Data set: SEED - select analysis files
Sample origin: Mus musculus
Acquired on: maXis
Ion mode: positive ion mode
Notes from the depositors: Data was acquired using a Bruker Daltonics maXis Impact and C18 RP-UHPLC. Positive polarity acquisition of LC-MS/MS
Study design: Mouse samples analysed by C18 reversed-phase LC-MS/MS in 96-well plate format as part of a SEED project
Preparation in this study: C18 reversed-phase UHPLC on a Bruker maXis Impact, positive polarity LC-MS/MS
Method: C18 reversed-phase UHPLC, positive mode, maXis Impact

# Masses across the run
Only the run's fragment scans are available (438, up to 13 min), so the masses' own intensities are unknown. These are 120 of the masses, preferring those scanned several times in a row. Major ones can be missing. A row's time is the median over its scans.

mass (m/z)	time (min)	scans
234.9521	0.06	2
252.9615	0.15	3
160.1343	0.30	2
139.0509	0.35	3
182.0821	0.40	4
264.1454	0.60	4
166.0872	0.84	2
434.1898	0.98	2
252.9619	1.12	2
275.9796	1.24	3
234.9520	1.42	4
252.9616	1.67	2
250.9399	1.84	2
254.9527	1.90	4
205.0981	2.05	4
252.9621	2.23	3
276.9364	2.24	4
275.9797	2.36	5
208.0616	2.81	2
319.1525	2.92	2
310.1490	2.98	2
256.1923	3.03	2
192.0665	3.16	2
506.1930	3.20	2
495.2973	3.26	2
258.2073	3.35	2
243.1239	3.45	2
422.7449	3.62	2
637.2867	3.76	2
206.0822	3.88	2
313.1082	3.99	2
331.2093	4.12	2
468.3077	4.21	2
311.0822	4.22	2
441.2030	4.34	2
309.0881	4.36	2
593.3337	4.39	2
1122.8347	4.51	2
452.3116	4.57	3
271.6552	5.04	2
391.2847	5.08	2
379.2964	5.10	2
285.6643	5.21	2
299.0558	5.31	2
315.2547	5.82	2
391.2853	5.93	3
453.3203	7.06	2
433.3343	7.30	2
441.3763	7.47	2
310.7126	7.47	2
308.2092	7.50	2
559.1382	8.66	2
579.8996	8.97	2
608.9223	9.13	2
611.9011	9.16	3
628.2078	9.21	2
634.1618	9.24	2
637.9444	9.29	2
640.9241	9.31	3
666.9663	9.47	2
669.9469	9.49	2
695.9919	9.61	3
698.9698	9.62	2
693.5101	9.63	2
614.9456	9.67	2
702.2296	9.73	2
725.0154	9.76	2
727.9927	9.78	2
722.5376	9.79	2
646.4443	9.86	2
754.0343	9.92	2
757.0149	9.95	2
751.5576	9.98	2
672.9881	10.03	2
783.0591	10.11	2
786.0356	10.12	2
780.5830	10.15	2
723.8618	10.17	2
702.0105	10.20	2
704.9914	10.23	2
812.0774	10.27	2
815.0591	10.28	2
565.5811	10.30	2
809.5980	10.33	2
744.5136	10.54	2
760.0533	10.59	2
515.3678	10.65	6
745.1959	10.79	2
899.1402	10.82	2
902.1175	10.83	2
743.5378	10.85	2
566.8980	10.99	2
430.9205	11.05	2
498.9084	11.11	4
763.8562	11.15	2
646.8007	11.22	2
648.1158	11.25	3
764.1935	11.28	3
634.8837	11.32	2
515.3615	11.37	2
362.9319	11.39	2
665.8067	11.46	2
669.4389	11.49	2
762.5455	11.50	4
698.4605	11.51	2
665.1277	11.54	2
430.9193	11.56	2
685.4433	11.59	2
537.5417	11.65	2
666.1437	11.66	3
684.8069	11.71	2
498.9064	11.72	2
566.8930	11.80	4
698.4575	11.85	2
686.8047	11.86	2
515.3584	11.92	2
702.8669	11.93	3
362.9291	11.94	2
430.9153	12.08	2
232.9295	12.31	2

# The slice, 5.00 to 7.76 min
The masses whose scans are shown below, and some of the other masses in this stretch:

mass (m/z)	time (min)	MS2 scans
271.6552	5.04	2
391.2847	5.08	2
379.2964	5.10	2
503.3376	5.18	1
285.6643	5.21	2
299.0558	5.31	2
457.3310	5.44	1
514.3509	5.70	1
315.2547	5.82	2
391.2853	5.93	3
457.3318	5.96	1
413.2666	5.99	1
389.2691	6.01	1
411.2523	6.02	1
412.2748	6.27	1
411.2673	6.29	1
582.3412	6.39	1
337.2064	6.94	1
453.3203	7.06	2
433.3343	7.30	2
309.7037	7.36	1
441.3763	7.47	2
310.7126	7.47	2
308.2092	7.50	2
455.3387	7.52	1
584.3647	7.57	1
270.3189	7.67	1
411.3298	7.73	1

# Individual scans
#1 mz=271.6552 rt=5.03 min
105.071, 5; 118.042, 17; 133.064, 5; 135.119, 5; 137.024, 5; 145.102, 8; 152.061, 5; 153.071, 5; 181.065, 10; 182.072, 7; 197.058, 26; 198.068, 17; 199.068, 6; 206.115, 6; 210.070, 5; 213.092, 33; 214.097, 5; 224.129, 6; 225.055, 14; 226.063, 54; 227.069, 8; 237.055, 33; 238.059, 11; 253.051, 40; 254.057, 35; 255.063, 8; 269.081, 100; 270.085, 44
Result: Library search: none. No formula scored well.

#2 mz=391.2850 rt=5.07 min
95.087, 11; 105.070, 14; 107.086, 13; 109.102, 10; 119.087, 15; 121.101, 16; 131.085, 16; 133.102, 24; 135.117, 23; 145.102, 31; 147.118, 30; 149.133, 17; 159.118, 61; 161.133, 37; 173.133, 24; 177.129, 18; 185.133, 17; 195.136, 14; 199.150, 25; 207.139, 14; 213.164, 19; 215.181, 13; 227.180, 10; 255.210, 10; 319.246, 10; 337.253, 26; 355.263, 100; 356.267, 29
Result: Ion C24H39O4+, likely [M+H]+ of C24H38O4; structure open. (p = 0.81). Class: Steroids and steroid derivatives.
Possible structures (probability): CC(CCC(=O)O)C1CCC2C3CC(=O)C4CC(O)CCC4(C)C3CCC12C as [M+H]+: 0.16 | 3beta,7beta-Dihydroxychol-5-en-24-oic Acid, CC(CCC(=O)O)C1CCC2C3C(O)C=C4CC(O)CCC4(C)C3CCC12C as [M+H]+: 0.06 | Muricholic acid, CC(CCC(=O)O)C1CCC2C3C(O)C(O)C4CC(O)CCC4(C)C3CCC12C as [M+H-H2O]+: 0.04 | 12alpha-hydroxy-3-oxo-5beta-cholan-24-oate, CC(CCC(=O)O)C1CCC2C3CCC4CC(=O)CCC4(C)C3CC(O)C12C as [M+H]+: 0.04 | other: 0.70
Annotated peaks: 355.263 = C24H35O2+ loss of 2 H2O | 337.253 = C24H33O+ loss of 3 H2O | 319.246 = C24H31+ | 227.180 = C17H23+ | 215.181 = C16H23+ | 213.164 = C16H21+ | 207.139 = C13H19O2+ | 199.150 = C15H19+ | 185.133 = C14H17+ | 177.129 = C12H17O+ | 173.133 = C13H17+ | 161.133 = C12H17+ | 159.118 = C12H15+ | 149.133 = C11H17+ | 147.118 = C11H15+ | 145.102 = C11H13+ | 135.117 = C10H15+ | 133.102 = C10H13+ | 131.085 = C10H11+ | 121.101 = C9H13+ | 119.087 = C9H11+ | 109.102 = C8H13+ | 107.086 = C8H11+ | 105.070 = C8H9+ | 95.087 = C7H11+

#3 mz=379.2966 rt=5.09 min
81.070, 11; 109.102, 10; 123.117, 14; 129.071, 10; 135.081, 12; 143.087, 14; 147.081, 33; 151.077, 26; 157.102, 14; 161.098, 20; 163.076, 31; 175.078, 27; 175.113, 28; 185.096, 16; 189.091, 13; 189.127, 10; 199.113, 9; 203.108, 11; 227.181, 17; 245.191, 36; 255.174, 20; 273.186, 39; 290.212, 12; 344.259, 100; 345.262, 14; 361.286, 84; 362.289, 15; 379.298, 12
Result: Ion C22H39N2O3+, likely [M+H]+ of C22H38N2O3; structure open. (p = 0.88).
Annotated peaks: 379.298 = precursor | 361.286 = C22H37N2O2+ loss of H2O | 344.259 = C22H34NO2+ loss of H2O + NH3 | 290.212 = C18H28NO2+ loss of C4H11NO | 245.191 = C17H25O+ | 203.108 = C13H15O2+ | 199.113 = C14H15O+ | 189.091 = C12H13O2+ | 185.096 = C13H13O+ | 175.113 = C12H15O+ | 175.078 = C11H11O2+ | 163.076 = C10H11O2+ | 161.098 = C11H13O+ | 157.102 = C12H13+ | 151.077 = C9H11O2+ | 147.081 = C10H11O+ | 143.087 = C11H11+ | 135.081 = C9H11O+ | 129.071 = C10H9+ | 123.117 = C9H15+ | 109.102 = C8H13+ | 81.070 = C6H9+

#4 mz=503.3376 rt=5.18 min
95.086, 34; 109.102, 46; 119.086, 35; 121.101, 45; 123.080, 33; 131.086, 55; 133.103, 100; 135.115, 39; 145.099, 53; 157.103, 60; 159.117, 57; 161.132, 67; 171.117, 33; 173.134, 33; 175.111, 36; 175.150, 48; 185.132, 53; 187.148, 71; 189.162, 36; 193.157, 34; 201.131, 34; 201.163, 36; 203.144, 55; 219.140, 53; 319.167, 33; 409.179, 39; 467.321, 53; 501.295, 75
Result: Ion formula C30H47O6+; adduct and structure open. (p = 0.96).
Possible structures for C30H46O6 [M+H]+ (probability): ilexgeninA, CC1CCC2(C(=O)O)CCC3(C)C(=CCC4C5(C)CCC(O)C(C)(C(=O)O)C5CCC43C)C2C1(C)O: 0.06 | Medicagenic acid, CC1(C)CCC2(C(=O)O)CCC3(C)C(=CCC4C5(C)CC(O)C(O)C(C)(C(=O)O)C5CCC43C)C2C1: 0.05 | other: 0.89
Annotated peaks: 467.321 = C30H43O4+ loss of 2 H2O | 219.140 = C14H19O2+ | 203.144 = C14H19O+ | 187.148 = C14H19+ | 185.132 = C14H17+ | 175.150 = C13H19+ | 173.134 = C13H17+ | 171.117 = C13H15+ | 161.132 = C12H17+ | 159.117 = C12H15+ | 157.103 = C12H13+ | 133.103 = C10H13+ | 131.086 = C10H11+ | 123.080 = C8H11O+ | 121.101 = C9H13+ | 119.086 = C9H11+ | 109.102 = C8H13+ | 95.086 = C7H11+

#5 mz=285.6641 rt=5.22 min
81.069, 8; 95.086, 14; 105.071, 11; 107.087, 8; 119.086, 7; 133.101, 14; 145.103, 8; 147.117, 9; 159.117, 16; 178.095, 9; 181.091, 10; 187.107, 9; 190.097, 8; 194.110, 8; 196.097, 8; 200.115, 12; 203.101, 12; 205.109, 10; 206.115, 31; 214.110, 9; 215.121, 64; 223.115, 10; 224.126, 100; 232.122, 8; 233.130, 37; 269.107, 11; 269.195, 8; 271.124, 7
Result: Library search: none. No formula scored well.

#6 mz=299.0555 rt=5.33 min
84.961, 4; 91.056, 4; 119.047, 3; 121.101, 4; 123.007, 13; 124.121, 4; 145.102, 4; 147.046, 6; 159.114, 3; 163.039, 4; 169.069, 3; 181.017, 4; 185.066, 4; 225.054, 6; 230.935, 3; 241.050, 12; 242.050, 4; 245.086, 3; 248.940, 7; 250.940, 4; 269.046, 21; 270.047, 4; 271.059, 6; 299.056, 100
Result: Ion C16H11O6+, likely [M+H]+ of C16H10O6; structure open. This scan alone may not settle the call. (p = 0.85).
Possible structures (probability): Irilone, O=c1c(-c2ccc(O)cc2)coc2cc3c(c(O)c12)OCO3 as [M+H]+: 0.25 | 5-hydroxypseudobaptigenin, O=c1c(-c2ccc3c(c2)OCO3)coc2cc(O)cc(O)c12 as [M+H]+: 0.11 | O=c1c(-c2cc3c(cc2O)OCO3)coc2cc(O)ccc12 as [M+H]+: 0.06 | 2-(1,3-benzodioxol-5-yl)chromenylium-3,5,7-triol, Oc1cc(O)c2cc(O)c(-c3ccc4c(c3)OCO4)[o+]c2c1 as [M]+: 0.05 | 3-(1,3-benzodioxol-5-yl)-6,7-dihydroxychromen-4-one, O=c1c(-c2ccc3c(c2)OCO3)coc2cc(O)c(O)cc12 as [M+H]+: 0.04 | other: 0.49
Annotated peaks: 299.056 = precursor | 271.059 = C15H11O5+ loss of CO | 269.046 = C15H9O5+ loss of CH2O | 241.050 = C14H9O4+ loss of C2H2O2 | 225.054 = C14H9O3+ loss of C2H2O3 | 163.039 = C9H7O3+ | 147.046 = C9H7O2+

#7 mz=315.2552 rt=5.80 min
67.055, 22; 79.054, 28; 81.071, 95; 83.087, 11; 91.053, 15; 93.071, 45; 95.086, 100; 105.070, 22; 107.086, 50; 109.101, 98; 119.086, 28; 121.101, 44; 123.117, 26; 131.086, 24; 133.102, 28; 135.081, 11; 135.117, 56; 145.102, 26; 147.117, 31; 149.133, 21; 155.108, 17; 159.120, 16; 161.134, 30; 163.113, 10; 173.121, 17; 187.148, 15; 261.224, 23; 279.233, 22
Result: Ion C18H35O4+, likely [M+H]+ of C18H34O4; structure open. (p = 0.80).
Possible structures for C18H34O4 [M+H]+ (probability): 18-hydroxy-(9,10)-epoxy-octadecanoate, O=C(O)CCCCCCCC1OC1CCCCCCCCO: 0.10 | other: 0.90
Annotated peaks: 279.233 = C18H31O2+ loss of 2 H2O | 261.224 = C18H29O+ loss of 3 H2O | 163.113 = C11H15O+ | 161.134 = C12H17+ | 155.108 = C9H15O2+ | 149.133 = C11H17+ | 147.117 = C11H15+ | 145.102 = C11H13+ | 135.117 = C10H15+ | 135.081 = C9H11O+ | 133.102 = C10H13+ | 131.086 = C10H11+ | 123.117 = C9H15+ | 121.101 = C9H13+ | 119.086 = C9H11+ | 109.101 = C8H13+ | 107.086 = C8H11+ | 105.070 = C8H9+ | 95.086 = C7H11+ | 93.071 = C7H9+ | 91.053 = C7H7+ | 83.087 = C6H11+ | 81.071 = C6H9+ | 79.054 = C6H7+ | 67.055 = C5H7+

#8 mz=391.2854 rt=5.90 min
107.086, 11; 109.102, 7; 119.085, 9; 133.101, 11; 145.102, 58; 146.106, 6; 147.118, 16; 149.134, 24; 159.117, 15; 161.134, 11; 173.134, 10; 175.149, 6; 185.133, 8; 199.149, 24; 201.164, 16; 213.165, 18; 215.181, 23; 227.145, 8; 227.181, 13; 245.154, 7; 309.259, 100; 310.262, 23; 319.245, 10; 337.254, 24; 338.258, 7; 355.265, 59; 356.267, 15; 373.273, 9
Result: Putatively 12-Ketolithocholic acid (C24H38O4, [M+H]+): CC(CCC(=O)O)C1CCC2C3CCC4CC(O)CCC4(C)C3CC(=O)C12C. Belongs to Lipids and lipid-like molecules / Steroids and steroid derivatives.
Annotated peaks: 373.273 = C24H37O3+ loss of H2O | 355.265 = C24H35O2+ loss of 2 H2O | 337.254 = C24H33O+ loss of 3 H2O | 319.245 = C24H31+ | 309.259 = C23H33+ | 245.154 = C16H21O2+ | 227.181 = C17H23+ | 215.181 = C16H23+ | 213.165 = C16H21+ | 201.164 = C15H21+ | 199.149 = C15H19+ | 185.133 = C14H17+ | 175.149 = C13H19+ | 173.134 = C13H17+ | 161.134 = C12H17+ | 159.117 = C12H15+ | 149.134 = C11H17+ | 147.118 = C11H15+ | 145.102 = C11H13+ | 133.101 = C10H13+ | 119.085 = C9H11+ | 109.102 = C8H13+ | 107.086 = C8H11+

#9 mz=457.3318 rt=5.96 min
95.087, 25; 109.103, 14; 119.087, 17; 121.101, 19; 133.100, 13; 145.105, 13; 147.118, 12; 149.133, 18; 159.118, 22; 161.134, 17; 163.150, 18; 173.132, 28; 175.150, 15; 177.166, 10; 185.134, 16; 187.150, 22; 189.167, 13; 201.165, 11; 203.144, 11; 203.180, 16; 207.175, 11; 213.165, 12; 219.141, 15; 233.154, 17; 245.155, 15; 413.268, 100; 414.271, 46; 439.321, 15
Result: Best ion formula, uncertain: C29H45O4+. (p = 0.85).
Annotated peaks: 439.321 = C29H43O3+ loss of H2O | 413.268 = C26H37O4+ loss of C3H8 | 245.155 = C16H21O2+ | 233.154 = C15H21O2+ | 213.165 = C16H21+ | 207.175 = C14H23O+ | 203.180 = C15H23+ | 203.144 = C14H19O+ | 201.165 = C15H21+ | 187.150 = C14H19+ | 185.134 = C14H17+ | 177.166 = C13H21+ | 175.150 = C13H19+ | 173.132 = C13H17+ | 163.150 = C12H19+ | 161.134 = C12H17+ | 159.118 = C12H15+ | 149.133 = C11H17+ | 147.118 = C11H15+ | 121.101 = C9H13+ | 119.087 = C9H11+ | 109.103 = C8H13+ | 95.087 = C7H11+

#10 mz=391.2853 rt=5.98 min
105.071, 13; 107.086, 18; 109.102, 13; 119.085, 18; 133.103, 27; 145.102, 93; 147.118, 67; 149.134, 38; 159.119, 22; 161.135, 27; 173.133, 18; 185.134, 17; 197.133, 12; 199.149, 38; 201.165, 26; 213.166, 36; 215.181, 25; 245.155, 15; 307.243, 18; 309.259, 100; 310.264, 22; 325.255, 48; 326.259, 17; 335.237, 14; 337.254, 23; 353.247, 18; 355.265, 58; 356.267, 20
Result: C24H38O4, [M+H]+: 12-Ketolithocholic acid or an isomer (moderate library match). CC(CCC(=O)O)C1CCC2C3CCC4CC(O)CCC4(C)C3CC(=O)C12C.
Annotated peaks: 355.265 = C24H35O2+ loss of 2 H2O | 337.254 = C24H33O+ loss of 3 H2O | 309.259 = C23H33+ | 245.155 = C16H21O2+ | 215.181 = C16H23+ | 213.166 = C16H21+ | 201.165 = C15H21+ | 199.149 = C15H19+ | 185.134 = C14H17+ | 173.133 = C13H17+ | 161.135 = C12H17+ | 159.119 = C12H15+ | 149.134 = C11H17+ | 147.118 = C11H15+ | 145.102 = C11H13+ | 133.103 = C10H13+ | 119.085 = C9H11+ | 109.102 = C8H13+ | 107.086 = C8H11+ | 105.071 = C8H9+

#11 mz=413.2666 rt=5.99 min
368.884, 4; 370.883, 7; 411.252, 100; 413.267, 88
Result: Comes out with scan 8, and the two masses fit one molecule, C24H38O4, as [M+H]+ there and [M+Na]+ here. The ion is then C24H38NaO4+.

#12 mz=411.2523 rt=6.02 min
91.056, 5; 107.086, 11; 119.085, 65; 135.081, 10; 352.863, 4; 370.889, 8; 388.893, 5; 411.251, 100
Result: Best ion formula, uncertain: C24H36NaO4+. This scan alone may not settle the call. (p = 0.78).
Annotated peaks: 411.251 = precursor | 135.081 = C9H11O+ | 119.085 = C9H11+ | 107.086 = C8H11+

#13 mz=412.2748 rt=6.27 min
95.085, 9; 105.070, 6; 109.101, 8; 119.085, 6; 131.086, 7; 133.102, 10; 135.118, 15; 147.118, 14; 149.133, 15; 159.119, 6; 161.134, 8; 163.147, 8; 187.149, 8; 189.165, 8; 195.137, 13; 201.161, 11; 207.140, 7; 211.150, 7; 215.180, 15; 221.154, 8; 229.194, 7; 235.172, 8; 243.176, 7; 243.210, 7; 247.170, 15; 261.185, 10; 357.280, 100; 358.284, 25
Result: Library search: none. No formula scored well. Low-mass fragments fit 161.134 C12H17+, 149.133 C11H17+, 147.118 C11H15+, 135.118 C10H15+, 133.102 C10H13+, 131.086 C10H11+, 105.070 C8H9+.

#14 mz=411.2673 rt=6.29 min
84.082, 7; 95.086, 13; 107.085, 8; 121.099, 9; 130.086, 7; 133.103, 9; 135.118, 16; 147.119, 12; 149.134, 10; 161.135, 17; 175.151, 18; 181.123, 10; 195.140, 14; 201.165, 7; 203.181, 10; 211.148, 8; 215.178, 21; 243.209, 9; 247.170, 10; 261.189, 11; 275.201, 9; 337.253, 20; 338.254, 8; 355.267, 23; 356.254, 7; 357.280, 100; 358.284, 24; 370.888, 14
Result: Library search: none. No formula scored well. Low-mass fragments fit 149.134 C11H17+, 147.119 C11H15+, 135.118 C10H15+, 95.086 C7H11+, 84.082 C5H10N+.

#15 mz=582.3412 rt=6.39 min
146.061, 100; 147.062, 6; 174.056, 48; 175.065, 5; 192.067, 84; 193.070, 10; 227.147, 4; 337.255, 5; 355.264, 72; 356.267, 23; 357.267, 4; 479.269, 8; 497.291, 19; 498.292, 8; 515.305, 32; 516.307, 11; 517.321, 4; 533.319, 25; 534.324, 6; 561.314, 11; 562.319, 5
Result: Ion C34H48NO7+, likely [M+H]+ of C34H47NO7; structure open. (p = 0.93).
Possible structures for C34H47NO7 [M+H]+ (probability): CC(CCC(=O)O)C1CCC2C3C(O)CC4CC(OC(=O)CC5C(=O)Nc6ccccc65)CCC4(C)C3CC(O)C12C (in silico): 0.22 | other: 0.78
Annotated peaks: 515.305 = C30H43O7+ loss of C4H5N | 497.291 = C30H41O6+ loss of C4H7NO | 355.264 = C24H35O2+ | 337.255 = C24H33O+ | 192.067 = C10H10NO3+ | 174.056 = C10H8NO2+ | 146.061 = C9H8NO+

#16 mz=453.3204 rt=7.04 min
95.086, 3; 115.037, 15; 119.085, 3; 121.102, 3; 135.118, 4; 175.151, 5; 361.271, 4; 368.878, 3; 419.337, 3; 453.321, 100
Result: Ion formula C24H46NaO6+; adduct and structure open. This scan alone may not settle the call. (p = 0.94).
Possible structures for C24H46O6 [M+Na]+ (probability): Sorbitan stearate, CCCCCCCCCCCCCCCCCC(=O)OCC(O)C1OCC(O)C1O: 0.26 | Diglyceryl monooleate, CCCCCCCCC=CCCCCCCCC(=O)OCC(O)COCC(O)CO: 0.03 | other: 0.71
Annotated peaks: 453.321 = precursor | 361.271 = C21H38NaO3+ loss of C3H8O3 | 135.118 = C10H15+ | 121.102 = C9H13+ | 115.037 = C3H8NaO3+ | 95.086 = C7H11+

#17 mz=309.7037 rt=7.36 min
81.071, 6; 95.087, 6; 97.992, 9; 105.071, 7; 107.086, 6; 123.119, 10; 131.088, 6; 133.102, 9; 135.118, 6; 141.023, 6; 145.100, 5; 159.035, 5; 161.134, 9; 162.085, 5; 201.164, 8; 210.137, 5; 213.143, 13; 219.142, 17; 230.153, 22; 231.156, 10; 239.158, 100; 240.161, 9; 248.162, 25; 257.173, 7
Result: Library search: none. No formula scored well. Low-mass fragments fit 107.086 C8H11+, 105.071 C8H9+, 95.087 C7H11+, 81.071 C6H9+.

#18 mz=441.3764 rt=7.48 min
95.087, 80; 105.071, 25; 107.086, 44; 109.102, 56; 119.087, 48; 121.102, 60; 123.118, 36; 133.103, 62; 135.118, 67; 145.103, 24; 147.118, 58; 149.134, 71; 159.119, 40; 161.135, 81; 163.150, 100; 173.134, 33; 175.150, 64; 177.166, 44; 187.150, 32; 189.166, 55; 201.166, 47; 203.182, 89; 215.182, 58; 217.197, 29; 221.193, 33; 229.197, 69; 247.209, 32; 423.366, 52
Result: Level 2: Soyaspongenol C | C30H48O2 | [M+H]+ | CC1(C)C=CC2(C)CCC3(C)C(=CCC4C5(C)CCC(O)C(C)(CO)C5CCC43C)C2C1. Class: Prenol lipids.
Annotated peaks: 423.366 = C30H47O+ loss of H2O | 247.209 = C17H27O+ | 229.197 = C17H25+ | 221.193 = C15H25O+ | 217.197 = C16H25+ | 215.182 = C16H23+ | 203.182 = C15H23+ | 201.166 = C15H21+ | 189.166 = C14H21+ | 187.150 = C14H19+ | 175.150 = C13H19+ | 173.134 = C13H17+ | 163.150 = C12H19+ | 161.135 = C12H17+ | 159.119 = C12H15+ | 149.134 = C11H17+ | 147.118 = C11H15+ | 135.118 = C10H15+ | 133.103 = C10H13+ | 123.118 = C9H15+ | 121.102 = C9H13+ | 119.087 = C9H11+ | 109.102 = C8H13+ | 107.086 = C8H11+ | 105.071 = C8H9+ | 95.087 = C7H11+

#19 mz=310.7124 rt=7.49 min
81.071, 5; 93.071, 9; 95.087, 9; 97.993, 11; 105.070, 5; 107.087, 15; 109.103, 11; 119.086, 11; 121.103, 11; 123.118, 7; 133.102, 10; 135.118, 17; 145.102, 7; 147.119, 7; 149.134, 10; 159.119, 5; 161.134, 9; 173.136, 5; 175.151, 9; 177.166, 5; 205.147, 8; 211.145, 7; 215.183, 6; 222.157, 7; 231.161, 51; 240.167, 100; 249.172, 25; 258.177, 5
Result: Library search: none. No formula scored well. Low-mass fragments fit 109.103 C8H13+, 107.087 C8H11+, 95.087 C7H11+, 93.071 C7H9+, 81.071 C6H9+.

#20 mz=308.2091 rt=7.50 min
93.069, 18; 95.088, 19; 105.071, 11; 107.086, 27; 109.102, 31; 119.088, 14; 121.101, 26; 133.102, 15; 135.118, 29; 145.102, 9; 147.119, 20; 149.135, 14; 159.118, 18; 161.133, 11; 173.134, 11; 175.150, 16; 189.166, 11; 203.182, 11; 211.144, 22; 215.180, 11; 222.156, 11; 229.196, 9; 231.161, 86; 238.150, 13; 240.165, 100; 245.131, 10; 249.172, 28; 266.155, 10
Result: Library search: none. No formula scored well. Low-mass fragments fit 173.134 C13H17+, 159.118 C12H15+, 145.102 C11H13+, 135.118 C10H15+, 133.102 C10H13+, 109.102 C8H13+, 107.086 C8H11+, 105.071 C8H9+.

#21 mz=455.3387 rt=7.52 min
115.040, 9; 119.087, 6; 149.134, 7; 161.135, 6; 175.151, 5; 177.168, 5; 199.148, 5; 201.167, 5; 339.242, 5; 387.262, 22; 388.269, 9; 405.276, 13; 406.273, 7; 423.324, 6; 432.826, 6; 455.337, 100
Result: Ion formula C24H48NaO6+; adduct and structure open. This scan alone may not settle the call.

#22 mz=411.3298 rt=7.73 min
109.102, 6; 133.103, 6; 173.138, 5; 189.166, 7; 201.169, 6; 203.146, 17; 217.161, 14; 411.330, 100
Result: Ion formula C28H43O2+; adduct and structure open. (p = 1.00).
Annotated peaks: 411.330 = precursor | 217.161 = C15H21O+ | 189.166 = C14H21+ | 133.103 = C10H13+ | 109.102 = C8H13+

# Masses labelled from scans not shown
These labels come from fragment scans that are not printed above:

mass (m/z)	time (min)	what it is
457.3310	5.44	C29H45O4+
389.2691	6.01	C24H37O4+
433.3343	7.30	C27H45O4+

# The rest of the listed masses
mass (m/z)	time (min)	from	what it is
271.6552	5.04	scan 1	not assigned
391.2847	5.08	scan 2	probably C24H38O4 [M+H]+
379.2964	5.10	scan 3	probably C22H38N2O3 [M+H]+
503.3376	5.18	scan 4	C30H47O6+
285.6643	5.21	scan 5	not assigned
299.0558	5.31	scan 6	probably C16H10O6 [M+H]+
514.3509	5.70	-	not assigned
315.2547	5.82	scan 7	probably C18H34O4 [M+H]+
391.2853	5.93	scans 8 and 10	putatively 12-Ketolithocholic acid, C24H38O4 [M+H]+
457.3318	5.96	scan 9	tentatively C29H45O4+
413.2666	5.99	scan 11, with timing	probably [M+Na]+ of the molecule that gives 391.2853 (putatively 12-Ketolithocholic acid)
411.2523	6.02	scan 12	tentatively C24H36NaO4+
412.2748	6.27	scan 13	not assigned
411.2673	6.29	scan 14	not assigned
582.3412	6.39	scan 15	probably C34H47NO7 [M+H]+
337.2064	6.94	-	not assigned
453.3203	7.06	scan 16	probably C24H46NaO6+
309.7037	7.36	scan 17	not assigned
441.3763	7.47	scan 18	putatively Soyaspongenol C, C30H48O2 [M+H]+
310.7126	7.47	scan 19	not assigned
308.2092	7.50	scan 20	not assigned
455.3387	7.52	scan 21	probably C24H48NaO6+
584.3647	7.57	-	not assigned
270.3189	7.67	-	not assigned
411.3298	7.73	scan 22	C28H43O2+

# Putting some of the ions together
- At 5.93 min, 2 masses probably come from one molecule, putatively 12-Ketolithocholic acid (C24H38O4): 391.2853 [M+H]+ and 413.2666 [M+Na]+.